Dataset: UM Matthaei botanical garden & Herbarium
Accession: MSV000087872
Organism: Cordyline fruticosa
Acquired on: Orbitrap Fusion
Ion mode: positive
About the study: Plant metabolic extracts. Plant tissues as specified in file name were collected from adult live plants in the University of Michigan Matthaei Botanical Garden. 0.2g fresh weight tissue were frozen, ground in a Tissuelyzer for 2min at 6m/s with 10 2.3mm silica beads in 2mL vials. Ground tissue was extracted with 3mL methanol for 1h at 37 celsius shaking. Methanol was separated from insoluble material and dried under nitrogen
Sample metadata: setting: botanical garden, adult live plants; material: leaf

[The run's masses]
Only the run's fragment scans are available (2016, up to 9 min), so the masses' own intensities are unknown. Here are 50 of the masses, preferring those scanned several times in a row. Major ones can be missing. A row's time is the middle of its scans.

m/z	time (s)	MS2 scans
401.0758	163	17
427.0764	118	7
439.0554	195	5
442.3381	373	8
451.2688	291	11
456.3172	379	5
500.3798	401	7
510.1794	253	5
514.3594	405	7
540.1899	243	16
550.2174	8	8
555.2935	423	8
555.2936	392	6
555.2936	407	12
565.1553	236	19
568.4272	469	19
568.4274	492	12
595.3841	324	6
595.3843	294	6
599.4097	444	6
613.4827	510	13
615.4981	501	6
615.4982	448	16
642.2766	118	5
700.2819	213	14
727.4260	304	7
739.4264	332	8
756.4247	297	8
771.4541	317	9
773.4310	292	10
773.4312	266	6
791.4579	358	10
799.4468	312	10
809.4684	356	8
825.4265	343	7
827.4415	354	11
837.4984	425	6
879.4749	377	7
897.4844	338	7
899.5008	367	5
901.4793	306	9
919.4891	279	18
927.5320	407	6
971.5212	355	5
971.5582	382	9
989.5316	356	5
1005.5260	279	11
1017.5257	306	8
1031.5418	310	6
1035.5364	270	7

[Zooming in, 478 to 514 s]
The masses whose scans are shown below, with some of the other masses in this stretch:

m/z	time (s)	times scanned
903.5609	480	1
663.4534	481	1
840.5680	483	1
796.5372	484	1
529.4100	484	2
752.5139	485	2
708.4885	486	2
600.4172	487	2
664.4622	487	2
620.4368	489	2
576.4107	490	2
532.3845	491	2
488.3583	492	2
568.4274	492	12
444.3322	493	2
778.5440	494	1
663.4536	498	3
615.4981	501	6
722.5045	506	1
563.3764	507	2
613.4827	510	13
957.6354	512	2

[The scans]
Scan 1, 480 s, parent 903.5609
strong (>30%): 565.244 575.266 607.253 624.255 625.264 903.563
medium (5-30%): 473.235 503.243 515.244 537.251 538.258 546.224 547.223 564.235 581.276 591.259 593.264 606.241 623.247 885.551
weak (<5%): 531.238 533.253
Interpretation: [M+H]+ of C55H74N4O7; a weak lead is C=Cc1c(C)c2cc3nc(c4c5nc(cc6[nH]c(cc1[nH]2)c(C)c6CC)C(C)=C5C(=O)OC4(O)C(=O)OC)C(CCC(=O)OCC=C(C)CCCC(C)CCCC(C)CCCC(C)C)C3C or something close to it.
Annotated peaks:
- 537.251 C32H33N4O4+
- 546.224 C30H32N3O7+
- 547.223 C34H31N2O5+
- 565.244 C33H33N4O5+
- 575.266 C35H35N4O4+
- 581.276 C34H37N4O5+
- 591.259 C35H35N4O5+
- 593.264 C36H37N2O6+
- 607.253 C35H35N4O6+
- 624.255 C35H36N4O7+•
- 625.264 C35H37N4O7+
- 885.551 C55H73N4O6+ loss of H2O
- 903.563 C55H75N4O7+ precursor

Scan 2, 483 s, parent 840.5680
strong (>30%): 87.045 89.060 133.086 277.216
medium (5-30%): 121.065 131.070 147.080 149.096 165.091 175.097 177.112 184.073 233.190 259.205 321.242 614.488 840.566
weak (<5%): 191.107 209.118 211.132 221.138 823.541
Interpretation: C42H82NO15+; most likely C42H78O15 as [M+NH4]+. No structure assigned.
Annotated peaks:
- 87.045 C4H7O2+
- 89.060 C4H9O2+
- 121.065 C8H9O+
- 131.070 C6H11O3+
- 133.086 C6H13O3+
- 147.080 C10H11O+
- 149.096 C10H13O+
- 165.091 C10H13O2+
- 175.097 C8H15O4+
- 177.112 C8H17O4+
- 191.107 C12H15O2+
- 233.190 C16H25O+
- 259.205 C18H27O+
- 277.216 C18H29O2+
- 321.242 C20H33O3+
- 840.566 C42H82NO15+ precursor

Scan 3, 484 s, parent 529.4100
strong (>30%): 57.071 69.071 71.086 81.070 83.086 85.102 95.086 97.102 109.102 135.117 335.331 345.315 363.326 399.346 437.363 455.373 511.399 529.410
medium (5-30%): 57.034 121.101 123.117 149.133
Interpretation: Tentative composition C30H57O7+.
Annotated peaks:
- 57.034 C3H5O+
- 57.071 C4H9+
- 69.071 C5H9+
- 71.086 C5H11+
- 81.070 C6H9+
- 83.086 C6H11+
- 85.102 C6H13+
- 95.086 C7H11+
- 97.102 C7H13+
- 109.102 C8H13+
- 121.101 C9H13+
- 123.117 C9H15+
- 135.117 C10H15+
- 149.133 C11H17+
- 335.331 C23H43O+
- 363.326 C24H43O2+
- 399.346 C24H47O4+
- 437.363 C27H49O4+ loss of C3H8O3
- 455.373 C27H51O5+ loss of C3H6O2
- 511.399 C30H55O6+ loss of H2O
- 529.410 C30H57O7+ precursor

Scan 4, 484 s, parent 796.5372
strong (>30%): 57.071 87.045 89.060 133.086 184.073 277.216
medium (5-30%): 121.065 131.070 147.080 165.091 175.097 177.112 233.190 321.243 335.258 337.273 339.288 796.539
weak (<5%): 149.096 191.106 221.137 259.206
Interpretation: Low-mass fragments fit 131.070 C6H11O3+, 121.065 C8H9O+, 89.060 C4H9O2+, 87.045 C4H7O2+, 57.071 C4H9+. Possible markers: 89.060 (polyethylene glycol unit).

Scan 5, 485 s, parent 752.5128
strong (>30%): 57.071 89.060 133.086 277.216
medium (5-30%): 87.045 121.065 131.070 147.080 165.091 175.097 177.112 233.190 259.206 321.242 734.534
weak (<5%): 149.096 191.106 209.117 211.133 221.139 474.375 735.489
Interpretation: Likely CC(C)(C)CC(C)(C)c1ccc(OCCOCCOCCOCCOCCOCCOCCOCCOCCOCCOCCOCCO)cc1 (C38H70O13, [M+NH4]+). Likely class: Benzene and substituted derivatives.
Structure candidates for C38H70O13 [M+NH4]+, most likely first:
- CC(C)(C)CC(C)(C)c1ccc(OCCOCCOCCOCCOCCOCCOCCOCCOCCOCCOCCOCCO)cc1: 0.74
- CCCCCCCCc1ccc(OCCOCCOCCOCCOCCOCCOCCOCCOCCOCCOCCOCCO)cc1: 0.04
- other: 0.22
Annotated peaks:
- 57.071 C4H9+
- 87.045 C4H7O2+
- 89.060 C4H9O2+
- 121.065 C8H9O+
- 131.070 C6H11O3+
- 133.086 C6H13O3+
- 147.080 C10H11O+
- 149.096 C10H13O+
- 165.091 C10H13O2+
- 175.097 C8H15O4+
- 177.112 C8H17O4+
- 191.106 C12H15O2+
- 209.117 C12H17O3+
- 221.139 C10H21O5+
- 233.190 C16H25O+
- 259.206 C18H27O+
- 277.216 C18H29O2+
- 321.242 C20H33O3+
- 735.489 C38H71O13+ loss of NH3

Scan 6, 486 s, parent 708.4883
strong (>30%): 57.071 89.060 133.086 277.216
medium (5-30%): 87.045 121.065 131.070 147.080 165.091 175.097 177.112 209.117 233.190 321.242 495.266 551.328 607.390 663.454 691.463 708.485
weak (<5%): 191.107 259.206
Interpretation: Tentatively Octoxynol-11, CC(C)(C)CC(C)(C)c1ccc(OCCOCCOCCOCCOCCOCCOCCOCCOCCOCCOCCO)cc1 (C36H66O12, [M+NH4]+).
Structure candidates for C36H66O12 [M+NH4]+, most likely first:
- Octoxynol-11, CC(C)(C)CC(C)(C)c1ccc(OCCOCCOCCOCCOCCOCCOCCOCCOCCOCCOCCO)cc1: 0.57
- CCCCCCCCc1ccc(OCCOCCOCCOCCOCCOCCOCCOCCOCCOCCOCCO)cc1: 0.08
- other: 0.35
Annotated peaks:
- 57.071 C4H9+
- 87.045 C4H7O2+
- 89.060 C4H9O2+
- 121.065 C8H9O+
- 131.070 C6H11O3+
- 133.086 C6H13O3+
- 147.080 C10H11O+
- 165.091 C10H13O2+
- 175.097 C8H15O4+
- 177.112 C8H17O4+
- 191.107 C12H15O2+
- 209.117 C12H17O3+
- 233.190 C16H25O+
- 259.206 C18H27O+
- 277.216 C18H29O2+
- 321.242 C20H33O3+
- 691.463 C36H67O12+ loss of NH3
- 708.485 C36H70NO12+ precursor

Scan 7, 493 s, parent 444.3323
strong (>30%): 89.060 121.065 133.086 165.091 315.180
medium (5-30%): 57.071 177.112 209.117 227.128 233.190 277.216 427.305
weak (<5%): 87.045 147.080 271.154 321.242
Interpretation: Likely CC(C)(C)CC(C)(C)c1ccc(OCCOCCOCCOCCOCCO)cc1 (C24H42O6, [M+NH4]+). Likely class: Benzene and substituted derivatives.
Structure candidates for C24H42O6 [M+NH4]+, most likely first:
- CC(C)(C)CC(C)(C)c1ccc(OCCOCCOCCOCCOCCO)cc1: 0.77
- other: 0.23
Annotated peaks:
- 57.071 C4H9+
- 121.065 C8H9O+
- 147.080 C10H11O+
- 165.091 C10H13O2+
- 209.117 C12H17O3+
- 227.128 C12H19O4+
- 233.190 C16H25O+
- 271.154 C14H23O5+
- 315.180 C16H27O6+
- 427.305 C24H43O6+ loss of NH3

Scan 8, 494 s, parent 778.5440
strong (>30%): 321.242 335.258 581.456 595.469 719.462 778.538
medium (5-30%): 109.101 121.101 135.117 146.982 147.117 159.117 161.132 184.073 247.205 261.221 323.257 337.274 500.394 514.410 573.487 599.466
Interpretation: Level 4: C44H76NO10+.
Annotated peaks:
- 109.101 C8H13+
- 121.101 C9H13+
- 135.117 C10H15+
- 147.117 C11H15+
- 159.117 C12H15+
- 161.132 C12H17+
- 247.205 C17H27O+
- 261.221 C18H29O+
- 321.242 C20H33O3+
- 323.257 C20H35O3+
- 335.258 C21H35O3+
- 337.274 C21H37O3+
- 500.394 C28H54NO6+
- 514.410 C29H56NO6+
- 573.487 C37H65O4+
- 581.456 C38H61O4+
- 599.466 C38H63O5+

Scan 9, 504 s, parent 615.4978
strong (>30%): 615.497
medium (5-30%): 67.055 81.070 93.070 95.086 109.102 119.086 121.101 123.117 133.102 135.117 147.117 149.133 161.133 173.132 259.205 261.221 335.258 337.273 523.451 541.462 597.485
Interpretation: Ion formula C39H67O5+; adduct and structure open.
Annotated peaks:
- 67.055 C5H7+
- 81.070 C6H9+
- 93.070 C7H9+
- 95.086 C7H11+
- 109.102 C8H13+
- 119.086 C9H11+
- 121.101 C9H13+
- 123.117 C9H15+
- 133.102 C10H13+
- 135.117 C10H15+
- 147.117 C11H15+
- 149.133 C11H17+
- 161.133 C12H17+
- 173.132 C13H17+
- 259.205 C18H27O+
- 261.221 C18H29O+
- 335.258 C21H35O3+
- 337.273 C21H37O3+
- 523.451 C36H59O2+ loss of C3H8O3
- 541.462 C36H61O3+ loss of C3H6O2
- 615.497 C39H67O5+ precursor

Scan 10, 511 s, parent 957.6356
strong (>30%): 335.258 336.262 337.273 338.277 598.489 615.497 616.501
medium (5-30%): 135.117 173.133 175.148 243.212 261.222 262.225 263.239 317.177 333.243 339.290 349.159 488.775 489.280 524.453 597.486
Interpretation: Low-mass fragments fit 173.133 C13H17+, 135.117 C10H15+.

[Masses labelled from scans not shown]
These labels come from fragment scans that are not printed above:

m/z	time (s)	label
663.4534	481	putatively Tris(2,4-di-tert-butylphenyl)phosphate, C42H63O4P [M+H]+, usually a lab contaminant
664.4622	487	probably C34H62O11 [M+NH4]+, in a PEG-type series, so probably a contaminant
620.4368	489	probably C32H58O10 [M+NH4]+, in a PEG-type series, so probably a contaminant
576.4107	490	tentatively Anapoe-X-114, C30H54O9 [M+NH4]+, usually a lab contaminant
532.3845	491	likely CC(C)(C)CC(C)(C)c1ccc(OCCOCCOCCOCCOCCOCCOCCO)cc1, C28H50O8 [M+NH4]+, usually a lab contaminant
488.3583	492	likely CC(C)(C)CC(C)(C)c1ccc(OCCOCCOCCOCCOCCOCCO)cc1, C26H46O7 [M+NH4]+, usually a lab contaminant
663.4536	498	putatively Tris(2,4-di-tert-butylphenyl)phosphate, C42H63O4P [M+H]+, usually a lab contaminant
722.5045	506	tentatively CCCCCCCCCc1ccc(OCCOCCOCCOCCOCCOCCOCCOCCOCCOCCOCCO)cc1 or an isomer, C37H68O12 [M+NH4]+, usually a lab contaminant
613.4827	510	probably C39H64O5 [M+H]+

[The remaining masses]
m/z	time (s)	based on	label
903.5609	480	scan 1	tentatively C=Cc1c(C)c2cc3nc(c4c5nc(cc6[nH]c(cc1[nH]2)c(C)c6CC)C(C)=C5C(=O)OC4(O)C(=O)OC)C(CCC(=O)OCC=C(C)CCCC(C)CCCC(C)CCCC(C)C)C3C or an isomer, C55H74N4O7 [M+H]+
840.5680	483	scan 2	probably C42H78O15 [M+NH4]+
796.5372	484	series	likely an ethoxylated polymer, in a series 44.026 Da apart in neutral mass
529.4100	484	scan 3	tentatively C30H57O7+
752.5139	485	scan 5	likely CC(C)(C)CC(C)(C)c1ccc(OCCOCCOCCOCCOCCOCCOCCOCCOCCOCCOCCOCCO)cc1, C38H70O13 [M+NH4]+, usually a lab contaminant
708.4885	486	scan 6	tentatively Octoxynol-11, C36H66O12 [M+NH4]+, usually a lab contaminant
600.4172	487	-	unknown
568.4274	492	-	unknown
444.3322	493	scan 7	likely CC(C)(C)CC(C)(C)c1ccc(OCCOCCOCCOCCOCCO)cc1, C24H42O6 [M+NH4]+, usually a lab contaminant
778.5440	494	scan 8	C44H76NO10+
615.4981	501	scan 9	C39H67O5+
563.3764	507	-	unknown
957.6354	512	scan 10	unknown